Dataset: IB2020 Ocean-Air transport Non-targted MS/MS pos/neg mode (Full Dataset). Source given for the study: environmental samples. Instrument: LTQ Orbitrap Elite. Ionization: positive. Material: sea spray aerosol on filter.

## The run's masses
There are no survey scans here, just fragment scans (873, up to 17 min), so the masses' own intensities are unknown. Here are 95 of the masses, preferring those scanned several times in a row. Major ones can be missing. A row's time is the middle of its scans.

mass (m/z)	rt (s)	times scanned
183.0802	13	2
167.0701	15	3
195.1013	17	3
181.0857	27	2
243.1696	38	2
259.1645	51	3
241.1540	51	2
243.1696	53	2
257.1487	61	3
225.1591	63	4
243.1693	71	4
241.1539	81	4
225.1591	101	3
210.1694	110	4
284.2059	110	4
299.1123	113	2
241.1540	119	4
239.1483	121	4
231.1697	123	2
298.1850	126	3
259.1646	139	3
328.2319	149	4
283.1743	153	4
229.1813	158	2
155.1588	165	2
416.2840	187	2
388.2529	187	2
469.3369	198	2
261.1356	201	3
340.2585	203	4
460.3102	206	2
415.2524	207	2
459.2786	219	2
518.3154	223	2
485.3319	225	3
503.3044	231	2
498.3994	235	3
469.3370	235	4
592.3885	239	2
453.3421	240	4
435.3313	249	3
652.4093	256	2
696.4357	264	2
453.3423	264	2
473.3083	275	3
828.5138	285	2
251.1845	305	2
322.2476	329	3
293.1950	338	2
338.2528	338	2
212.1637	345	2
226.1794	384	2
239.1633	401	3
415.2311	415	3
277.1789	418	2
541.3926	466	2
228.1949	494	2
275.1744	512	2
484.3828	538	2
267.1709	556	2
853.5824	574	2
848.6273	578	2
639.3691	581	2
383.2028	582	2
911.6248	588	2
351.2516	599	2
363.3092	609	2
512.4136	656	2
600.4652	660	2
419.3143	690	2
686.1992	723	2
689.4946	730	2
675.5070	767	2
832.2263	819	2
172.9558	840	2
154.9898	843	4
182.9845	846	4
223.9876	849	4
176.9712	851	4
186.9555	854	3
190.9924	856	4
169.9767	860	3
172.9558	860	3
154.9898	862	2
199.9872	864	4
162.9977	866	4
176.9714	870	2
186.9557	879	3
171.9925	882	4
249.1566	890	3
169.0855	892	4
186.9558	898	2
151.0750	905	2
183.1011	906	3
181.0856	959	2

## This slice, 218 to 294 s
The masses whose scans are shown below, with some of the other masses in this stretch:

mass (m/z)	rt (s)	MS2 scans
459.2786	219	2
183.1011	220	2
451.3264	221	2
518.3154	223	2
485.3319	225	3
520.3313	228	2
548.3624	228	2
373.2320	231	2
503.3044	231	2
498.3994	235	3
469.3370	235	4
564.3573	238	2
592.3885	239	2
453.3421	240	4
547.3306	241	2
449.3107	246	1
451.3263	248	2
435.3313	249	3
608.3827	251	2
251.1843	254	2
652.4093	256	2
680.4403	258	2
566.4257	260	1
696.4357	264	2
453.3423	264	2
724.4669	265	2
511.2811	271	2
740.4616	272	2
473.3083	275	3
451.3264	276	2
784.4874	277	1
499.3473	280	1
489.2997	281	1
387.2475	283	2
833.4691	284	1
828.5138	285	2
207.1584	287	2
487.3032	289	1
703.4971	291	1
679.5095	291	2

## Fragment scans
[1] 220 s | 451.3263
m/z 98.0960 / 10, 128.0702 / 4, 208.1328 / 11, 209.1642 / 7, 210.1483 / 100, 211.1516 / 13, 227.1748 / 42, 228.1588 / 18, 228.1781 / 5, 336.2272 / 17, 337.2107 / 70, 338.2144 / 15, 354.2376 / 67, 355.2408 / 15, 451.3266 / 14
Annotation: Likely formula C24H42N4O4 ([M+H]+, ion C24H43N4O4+). Class: Lactams.
Fragment ions: m/z 98.0960 C6H12N+ | m/z 128.0702 C6H10NO2+ | m/z 208.1328 C12H18NO2+ | m/z 209.1642 C12H21N2O+ | m/z 210.1483 C12H20NO2+ | m/z 227.1748 C12H23N2O2+ | m/z 228.1588 C12H22NO3+ | m/z 336.2272 C18H30N3O3+ (loss of C6H13NO) | m/z 337.2107 C18H29N2O4+ (loss of C6H14N2) | m/z 354.2376 C18H32N3O4+ (loss of C6H11N) | m/z 451.3266 precursor
Structure candidates for C24H42N4O4 [M+H]+, most likely first: O=C1CCCCC(=O)NCCCCCCNC(=O)CCCCC(=O)NCCCCC=CN1 (in silico) (0.15) | none of these (0.85)

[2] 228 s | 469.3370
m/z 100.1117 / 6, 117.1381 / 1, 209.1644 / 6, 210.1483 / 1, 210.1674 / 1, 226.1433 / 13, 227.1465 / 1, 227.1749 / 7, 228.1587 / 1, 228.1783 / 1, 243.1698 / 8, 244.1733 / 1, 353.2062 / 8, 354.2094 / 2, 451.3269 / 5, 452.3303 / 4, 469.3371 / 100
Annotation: Likely formula C24H44N4O5 ([M+H]+, ion C24H45N4O5+).
Fragment ions: m/z 100.1117 C6H14N+ | m/z 117.1381 C6H17N2+ | m/z 209.1644 C12H21N2O+ | m/z 210.1483 C12H20NO2+ | m/z 226.1433 C12H20NO3+ | m/z 227.1749 C12H23N2O2+ | m/z 228.1587 C12H22NO3+ | m/z 243.1698 C12H23N2O3+ | m/z 353.2062 C18H29N2O5+ (loss of C6H16N2) | m/z 451.3269 C24H43N4O4+ (loss of H2O) | m/z 469.3371 precursor
Structure candidates for C24H44N4O5 [M+H]+, most likely first: O=C1CCCCC(=O)NCCCCCCNC(=O)CC(O)CCC(=O)NCCCCCCN1 (in silico) (0.09) | O=C1CCCCC(=O)NCCCCCCNC(=O)C(O)CCCC(=O)NCCCCCCN1 (in silico) (0.03) | O=C1CCCCC(=O)NCCCCC(O)CNC(=O)CCCCC(=O)NCCCCCCN1 (in silico) (0.03) | none of these (0.85)

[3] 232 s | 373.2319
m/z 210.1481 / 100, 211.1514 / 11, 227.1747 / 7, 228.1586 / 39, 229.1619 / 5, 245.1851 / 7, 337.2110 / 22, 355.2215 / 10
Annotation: Tentatively O=C(O)CCCCC(=O)NCCCCCCNC(=O)CCCCC(=O)O (C18H32N2O6, [M+H]+).
Fragment ions: m/z 210.1481 C12H20NO2+ (loss of C6H13NO4) | m/z 227.1747 C12H23N2O2+ (loss of C6H10O4) | m/z 228.1586 C12H22NO3+ (loss of C6H11NO3) | m/z 245.1851 C12H25N2O3+ (loss of C6H8O3) | m/z 337.2110 C18H29N2O4+ (loss of 2 H2O) | m/z 355.2215 C18H31N2O5+ (loss of H2O)
Structure candidates for C18H32N2O6 [M+H]+, most likely first: O=C(O)CCCCC(=O)NCCCCCCNC(=O)CCCCC(=O)O (0.68) | CC1(C)OC(=O)N(CCCCCCN2C(=O)OC(C)(C)C2(C)O)C1(C)O (0.04) | none of these (0.28)

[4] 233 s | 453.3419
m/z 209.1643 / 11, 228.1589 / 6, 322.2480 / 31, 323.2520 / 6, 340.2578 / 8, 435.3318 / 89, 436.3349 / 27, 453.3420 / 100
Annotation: Tentatively O=C1CCCCCNC(=O)CCCCCNC(=O)CCCCCNC(=O)CCCCCN1 (C24H44N4O4, [M+H]+). Class: Lactams.
Fragment ions: m/z 209.1643 C12H21N2O+ | m/z 228.1589 C12H22NO3+ | m/z 322.2480 C18H32N3O2+ (loss of C6H13NO2) | m/z 340.2578 C18H34N3O3+ (loss of C6H11NO) | m/z 435.3318 C24H43N4O3+ (loss of H2O) | m/z 453.3420 precursor
Structure candidates for C24H44N4O4 [M+H]+, most likely first: O=C1CCCCCNC(=O)CCCCCNC(=O)CCCCCNC(=O)CCCCCN1 (0.65) | none of these (0.35)

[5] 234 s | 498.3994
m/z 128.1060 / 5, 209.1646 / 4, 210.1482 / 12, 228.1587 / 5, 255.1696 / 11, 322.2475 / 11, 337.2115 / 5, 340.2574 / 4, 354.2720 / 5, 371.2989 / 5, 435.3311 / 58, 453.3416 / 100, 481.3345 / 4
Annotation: Losses from the precursor: C2H7N to 453.3416. Fragments with one fitting formula: 128.1060 C7H14NO+. No formula scored well. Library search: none.

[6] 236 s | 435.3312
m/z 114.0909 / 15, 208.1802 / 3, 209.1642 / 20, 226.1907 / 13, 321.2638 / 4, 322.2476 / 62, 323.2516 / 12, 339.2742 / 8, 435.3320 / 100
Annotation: Best ion formula, uncertain: C24H43N4O3+.
Fragment ions: m/z 114.0909 C6H12NO+ | m/z 208.1802 C12H22N3+ | m/z 209.1642 C12H21N2O+ | m/z 226.1907 C12H24N3O+ | m/z 321.2638 C18H33N4O+ (loss of C6H10O2) | m/z 322.2476 C18H32N3O2+ (loss of C6H11NO) | m/z 339.2742 C18H35N4O2+ (loss of C6H8O) | m/z 435.3320 precursor

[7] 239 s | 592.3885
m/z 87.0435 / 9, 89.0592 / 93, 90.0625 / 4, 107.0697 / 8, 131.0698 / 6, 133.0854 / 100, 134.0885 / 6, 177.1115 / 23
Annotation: Likely formula C26H54O13 ([M+NH4]+, ion C26H58NO13+). Class: Organooxygen compounds.
Fragment ions: m/z 87.0435 C4H7O2+ | m/z 89.0592 C4H9O2+ | m/z 107.0697 C4H11O3+ | m/z 131.0698 C6H11O3+ | m/z 133.0854 C6H13O3+ | m/z 177.1115 C8H17O4+
Structure candidates for C26H54O13 [M+NH4]+, most likely first: CCOCCOCCOCCOCCOCCOCCOCCOCCOCCOCCOCCOCCO (0.43) | OCCOCCOCCOCCOCCOCCCCOCCOCCOCCOCCOCCOCCO (0.05) | none of these (0.52)

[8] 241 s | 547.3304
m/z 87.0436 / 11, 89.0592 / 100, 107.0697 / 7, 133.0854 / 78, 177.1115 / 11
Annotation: Likely dodecaethylene glycol, OCCOCCOCCOCCOCCOCCOCCOCCOCCOCCOCCOCCO (C24H50O13, [M+H]+). Class: Organooxygen compounds.
Fragment ions: m/z 87.0436 C4H7O2+ | m/z 89.0592 C4H9O2+ | m/z 107.0697 C4H11O3+ | m/z 133.0854 C6H13O3+ | m/z 177.1115 C8H17O4+
Structure candidates for C24H50O13 [M+H]+, most likely first: dodecaethylene glycol, OCCOCCOCCOCCOCCOCCOCCOCCOCCOCCOCCOCCO (0.84) | none of these (0.16)

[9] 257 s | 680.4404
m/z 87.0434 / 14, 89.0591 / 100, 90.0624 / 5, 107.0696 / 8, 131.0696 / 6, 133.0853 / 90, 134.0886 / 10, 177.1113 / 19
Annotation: Likely formula C30H62O15 ([M+NH4]+, ion C30H66NO15+). Class: Organooxygen compounds.
Fragment ions: m/z 87.0434 C4H7O2+ | m/z 89.0591 C4H9O2+ | m/z 107.0696 C4H11O3+ | m/z 131.0696 C6H11O3+ | m/z 133.0853 C6H13O3+ | m/z 177.1113 C8H17O4+
Structure candidates for C30H62O15 [M+NH4]+, most likely first: CCOCCOCCOCCOCCOCCOCCOCCOCCOCCOCCOCCOCCOCCOCCO (0.43) | OCCOCCOCCOCCOCCOCCOCCCCOCCOCCOCCOCCOCCOCCOCCO (0.17) | none of these (0.40)

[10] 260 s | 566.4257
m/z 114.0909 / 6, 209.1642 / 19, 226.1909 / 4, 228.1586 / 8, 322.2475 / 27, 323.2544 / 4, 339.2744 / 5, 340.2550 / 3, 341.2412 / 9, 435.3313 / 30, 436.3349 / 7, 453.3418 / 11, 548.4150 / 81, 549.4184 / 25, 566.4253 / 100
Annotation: Likely formula C30H55N5O5 ([M+H]+, ion C30H56N5O5+).
Fragment ions: m/z 114.0909 C6H12NO+ | m/z 209.1642 C12H21N2O+ | m/z 226.1909 C12H24N3O+ | m/z 228.1586 C12H22NO3+ | m/z 322.2475 C18H32N3O2+ | m/z 339.2744 C18H35N4O2+ | m/z 341.2412 C18H33N2O4+ | m/z 435.3313 C24H43N4O3+ (loss of C6H13NO2) | m/z 453.3418 C24H45N4O4+ (loss of C6H11NO) | m/z 548.4150 C30H54N5O4+ (loss of H2O) | m/z 566.4253 precursor
Structure candidates for C30H55N5O5 [M+H]+, most likely first: O=C1CCCCCNC(=O)CCCCCNC(=O)CCCCCNC(=O)CCCCCNC(=O)CCCCCN1 (0.45) | none of these (0.55)

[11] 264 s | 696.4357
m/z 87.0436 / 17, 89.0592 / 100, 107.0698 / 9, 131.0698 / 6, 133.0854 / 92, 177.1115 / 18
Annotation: Likely HO-PEG15-OH, OCCOCCOCCOCCOCCOCCOCCOCCOCCOCCOCCOCCOCCOCCOCCO (C30H62O16, [M+NH4]+). Class: Organooxygen compounds.
Fragment ions: m/z 87.0436 C4H7O2+ | m/z 89.0592 C4H9O2+ | m/z 107.0698 C4H11O3+ | m/z 131.0698 C6H11O3+ | m/z 133.0854 C6H13O3+ | m/z 177.1115 C8H17O4+
Structure candidates for C30H62O16 [M+NH4]+, most likely first: HO-PEG15-OH, OCCOCCOCCOCCOCCOCCOCCOCCOCCOCCOCCOCCOCCOCCOCCO (0.89) | none of these (0.11)

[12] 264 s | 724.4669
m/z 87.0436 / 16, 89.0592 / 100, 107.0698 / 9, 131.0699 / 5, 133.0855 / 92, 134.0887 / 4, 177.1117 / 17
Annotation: Best ion formula, uncertain: C32H70NO16+.
Fragment ions: m/z 87.0436 C4H7O2+ | m/z 89.0592 C4H9O2+ | m/z 107.0698 C4H11O3+ | m/z 131.0699 C6H11O3+ | m/z 133.0855 C6H13O3+ | m/z 177.1117 C8H17O4+
Structure candidates for C32H66O16 [M+NH4]+, most likely first: OCCOCCOCCOCCOCCOCCOCCOCCCCOCCOCCOCCOCCOCCOCCOCCO (in silico) (0.11) | CCOCCOCCOCCOCCOCCOCCOCCOCCOCCOCCOCCOCCOCCOCCOCCO (0.04) | none of these (0.85)

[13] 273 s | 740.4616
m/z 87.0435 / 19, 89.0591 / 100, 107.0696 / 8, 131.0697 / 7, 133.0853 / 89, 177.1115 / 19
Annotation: Likely HO-PEG16-OH, OCCOCCOCCOCCOCCOCCOCCOCCOCCOCCOCCOCCOCCOCCOCCOCCO (C32H66O17, [M+NH4]+).
Fragment ions: m/z 87.0435 C4H7O2+ | m/z 89.0591 C4H9O2+ | m/z 107.0696 C4H11O3+ | m/z 131.0697 C6H11O3+ | m/z 133.0853 C6H13O3+ | m/z 177.1115 C8H17O4+
Structure candidates for C32H66O17 [M+NH4]+, most likely first: HO-PEG16-OH, OCCOCCOCCOCCOCCOCCOCCOCCOCCOCCOCCOCCOCCOCCOCCOCCO (0.84) | none of these (0.16)

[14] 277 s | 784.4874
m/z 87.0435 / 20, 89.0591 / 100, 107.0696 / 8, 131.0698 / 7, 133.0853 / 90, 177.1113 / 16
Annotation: Likely HO-PEG17-OH, OCCOCCOCCOCCOCCOCCOCCOCCOCCOCCOCCOCCOCCOCCOCCOCCOCCO (C34H70O18, [M+NH4]+). Class: Organooxygen compounds.
Fragment ions: m/z 87.0435 C4H7O2+ | m/z 89.0591 C4H9O2+ | m/z 107.0696 C4H11O3+ | m/z 131.0698 C6H11O3+ | m/z 133.0853 C6H13O3+ | m/z 177.1113 C8H17O4+
Structure candidates for C34H70O18 [M+NH4]+, most likely first: HO-PEG17-OH, OCCOCCOCCOCCOCCOCCOCCOCCOCCOCCOCCOCCOCCOCCOCCOCCOCCO (0.87) | none of these (0.13)

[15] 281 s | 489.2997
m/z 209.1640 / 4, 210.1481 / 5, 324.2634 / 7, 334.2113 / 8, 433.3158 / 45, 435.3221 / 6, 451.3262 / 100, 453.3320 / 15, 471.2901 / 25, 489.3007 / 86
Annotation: Best ion formula, uncertain: C20H45N2O11+. Another ion of the same compound would help confirm this.

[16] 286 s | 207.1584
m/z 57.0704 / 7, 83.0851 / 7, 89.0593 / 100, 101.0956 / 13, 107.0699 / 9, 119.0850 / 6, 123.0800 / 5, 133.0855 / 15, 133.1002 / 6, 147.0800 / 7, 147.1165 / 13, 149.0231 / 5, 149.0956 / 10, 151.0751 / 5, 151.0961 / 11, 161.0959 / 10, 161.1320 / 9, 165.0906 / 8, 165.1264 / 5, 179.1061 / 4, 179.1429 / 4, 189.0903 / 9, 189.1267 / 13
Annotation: [M+H]+ of C10H22O4; probably Triethylene glycol monobutyl ether, CCCCOCCOCCOCCO or a near isomer. Class: Organooxygen compounds.
Fragment ions: m/z 57.0704 C4H9+ (loss of C6H14O4) | m/z 83.0851 C6H11+ | m/z 89.0593 C4H9O2+ (loss of C6H14O2) | m/z 101.0956 C6H13O+ (loss of C4H10O3) | m/z 107.0699 C4H11O3+ (loss of C6H12O) | m/z 119.0850 C9H11+ | m/z 123.0800 C8H11O+ | m/z 133.0855 C6H13O3+ (loss of C4H10O) | m/z 151.0961 C6H15O4+ (loss of C4H8)
Structure candidates for C10H22O4 [M+H]+, most likely first: Triethylene glycol monobutyl ether, CCCCOCCOCCOCCO (0.27) | none of these (0.73)

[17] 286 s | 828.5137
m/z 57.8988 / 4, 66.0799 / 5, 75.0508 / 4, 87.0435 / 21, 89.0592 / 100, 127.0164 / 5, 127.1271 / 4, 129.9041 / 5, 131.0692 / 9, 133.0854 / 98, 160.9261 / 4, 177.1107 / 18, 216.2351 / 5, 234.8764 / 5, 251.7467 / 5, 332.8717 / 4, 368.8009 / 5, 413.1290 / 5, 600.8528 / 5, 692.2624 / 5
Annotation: Tentatively OCCOCCOCCOCCOCCOCCOCCOCCOCCOCCOCCOCCOCCOCCOCCOCCOCCOCCO (C36H74O19, [M+NH4]+). Class: Organooxygen compounds.
Fragment ions: m/z 87.0435 C4H7O2+ | m/z 89.0592 C4H9O2+ | m/z 131.0692 C6H11O3+ | m/z 133.0854 C6H13O3+ | m/z 177.1107 C8H17O4+
Structure candidates for C36H74O19 [M+NH4]+, most likely first: OCCOCCOCCOCCOCCOCCOCCOCCOCCOCCOCCOCCOCCOCCOCCOCCOCCOCCO (0.67) | none of these (0.33)

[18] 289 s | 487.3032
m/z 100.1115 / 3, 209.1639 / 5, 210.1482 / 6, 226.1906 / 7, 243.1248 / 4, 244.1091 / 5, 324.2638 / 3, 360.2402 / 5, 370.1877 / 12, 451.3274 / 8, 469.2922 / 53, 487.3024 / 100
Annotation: Losses from the precursor: H2O to 469.2922. Fragments with one fitting formula: 100.1115 C6H14N+. No formula scored well. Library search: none.

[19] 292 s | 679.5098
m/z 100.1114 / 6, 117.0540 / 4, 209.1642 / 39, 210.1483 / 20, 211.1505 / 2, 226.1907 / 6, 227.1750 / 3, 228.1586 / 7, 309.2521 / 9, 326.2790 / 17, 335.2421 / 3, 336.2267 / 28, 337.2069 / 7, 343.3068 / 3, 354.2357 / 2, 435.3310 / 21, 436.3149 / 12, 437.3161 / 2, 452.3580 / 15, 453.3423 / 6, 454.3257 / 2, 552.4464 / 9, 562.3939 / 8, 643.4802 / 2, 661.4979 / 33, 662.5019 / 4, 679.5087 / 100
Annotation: Tentatively O=C1CCCCC(=O)NCCCCCCNC(=O)CCCCC(=O)NCCCCCCNC(=O)CCCCC(=O)NCCCCCCN1 (C36H66N6O6, [M+H]+).
Fragment ions: m/z 100.1114 C6H14N+ | m/z 117.0540 C5H9O3+ | m/z 209.1642 C12H21N2O+ | m/z 210.1483 C12H20NO2+ | m/z 226.1907 C12H24N3O+ | m/z 227.1750 C12H23N2O2+ | m/z 228.1586 C12H22NO3+ | m/z 309.2521 C18H33N2O2+ | m/z 326.2790 C18H36N3O2+ | m/z 336.2267 C18H30N3O3+ | m/z 337.2069 C13H29N4O6+ | m/z 435.3310 C24H43N4O3+ | m/z 436.3149 C24H42N3O4+ | m/z 452.3580 C24H46N5O3+ | m/z 453.3423 C24H45N4O4+ | m/z 454.3257 C24H44N3O5+ | m/z 552.4464 C30H58N5O4+ (loss of C6H9NO2) | m/z 562.3939 C30H52N5O5+ (loss of C6H15NO) | m/z 661.4979 C36H65N6O5+ (loss of H2O) | m/z 679.5087 precursor
Structure candidates for C36H66N6O6 [M+H]+, most likely first: O=C1CCCCC(=O)NCCCCCCNC(=O)CCCCC(=O)NCCCCCCNC(=O)CCCCC(=O)NCCCCCCN1 (0.58) | none of these (0.42)

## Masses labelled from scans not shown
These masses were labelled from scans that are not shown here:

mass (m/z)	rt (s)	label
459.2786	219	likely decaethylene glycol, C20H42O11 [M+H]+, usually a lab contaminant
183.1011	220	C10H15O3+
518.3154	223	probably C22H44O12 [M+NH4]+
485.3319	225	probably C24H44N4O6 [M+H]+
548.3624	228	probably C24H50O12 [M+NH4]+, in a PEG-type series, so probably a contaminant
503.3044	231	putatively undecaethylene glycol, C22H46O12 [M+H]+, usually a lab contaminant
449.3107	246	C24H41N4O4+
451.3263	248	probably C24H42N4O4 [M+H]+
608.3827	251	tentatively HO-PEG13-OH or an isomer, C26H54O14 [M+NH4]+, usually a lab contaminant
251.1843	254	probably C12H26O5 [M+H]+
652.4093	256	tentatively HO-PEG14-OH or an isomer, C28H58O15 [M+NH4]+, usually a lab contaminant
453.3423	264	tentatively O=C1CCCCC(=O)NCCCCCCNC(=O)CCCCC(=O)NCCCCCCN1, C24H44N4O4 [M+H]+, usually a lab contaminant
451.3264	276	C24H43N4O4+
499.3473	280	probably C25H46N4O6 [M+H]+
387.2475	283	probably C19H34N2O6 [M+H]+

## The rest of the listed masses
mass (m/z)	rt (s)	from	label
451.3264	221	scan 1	probably C24H42N4O4 [M+H]+
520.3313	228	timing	probably [M+NH4]+ of the molecule that gives 503.3044 (putatively undecaethylene glycol), usually a lab contaminant
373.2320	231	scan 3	tentatively O=C(O)CCCCC(=O)NCCCCCCNC(=O)CCCCC(=O)O, C18H32N2O6 [M+H]+, usually a lab contaminant
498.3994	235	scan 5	unlabelled
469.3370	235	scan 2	probably C24H44N4O5 [M+H]+
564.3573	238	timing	probably [M+NH4]+ of the molecule that gives 547.3306 (likely dodecaethylene glycol), usually a lab contaminant
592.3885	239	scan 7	probably C26H54O13 [M+NH4]+, in a PEG-type series, so probably a contaminant
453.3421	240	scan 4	tentatively O=C1CCCCCNC(=O)CCCCCNC(=O)CCCCCNC(=O)CCCCCN1, C24H44N4O4 [M+H]+, usually a lab contaminant
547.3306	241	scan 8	likely dodecaethylene glycol, C24H50O13 [M+H]+, usually a lab contaminant
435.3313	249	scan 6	tentatively C24H43N4O3+
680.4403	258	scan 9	probably C30H62O15 [M+NH4]+
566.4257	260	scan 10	probably C30H55N5O5 [M+H]+
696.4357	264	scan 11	likely HO-PEG15-OH, C30H62O16 [M+NH4]+, usually a lab contaminant
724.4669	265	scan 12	tentatively C32H70NO16+
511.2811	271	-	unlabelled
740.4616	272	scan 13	likely HO-PEG16-OH, C32H66O17 [M+NH4]+, usually a lab contaminant
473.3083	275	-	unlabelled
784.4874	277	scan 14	likely HO-PEG17-OH, C34H70O18 [M+NH4]+, usually a lab contaminant
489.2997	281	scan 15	tentatively C20H45N2O11+
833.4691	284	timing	probably [M+Na]+ of the molecule that gives 828.5138 (C36H74O19), usually a lab contaminant
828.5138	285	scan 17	tentatively OCCOCCOCCOCCOCCOCCOCCOCCOCCOCCOCCOCCOCCOCCOCCOCCOCCOCCO, C36H74O19 [M+NH4]+, usually a lab contaminant
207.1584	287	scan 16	likely Triethylene glycol monobutyl ether or an isomer, C10H22O4 [M+H]+, usually a lab contaminant
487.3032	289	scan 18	unlabelled
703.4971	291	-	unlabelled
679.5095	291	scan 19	tentatively O=C1CCCCC(=O)NCCCCCCNC(=O)CCCCC(=O)NCCCCCCNC(=O)CCCCC(=O)NCCCCCCN1, C36H66N6O6 [M+H]+, usually a lab contaminant

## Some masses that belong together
- At 231 s, 2 masses probably come from one molecule, putatively undecaethylene glycol (C22H46O12), usually a lab contaminant: 503.3044 [M+H]+ and 520.3313 [M+NH4]+.
- At 241 s, 2 masses probably come from one molecule, likely dodecaethylene glycol (C24H50O13), usually a lab contaminant: 547.3306 [M+H]+ and 564.3573 [M+NH4]+.
- At 285 s, 2 masses probably come from one molecule, tentatively OCCOCCOCCOCCOCCOCCOCCOCCOCCOCCOCCOCCOCCOCCOCCOCCOCCOCCO (C36H74O19), usually a lab contaminant: 828.5138 [M+NH4]+ and 833.4691 [M+Na]+.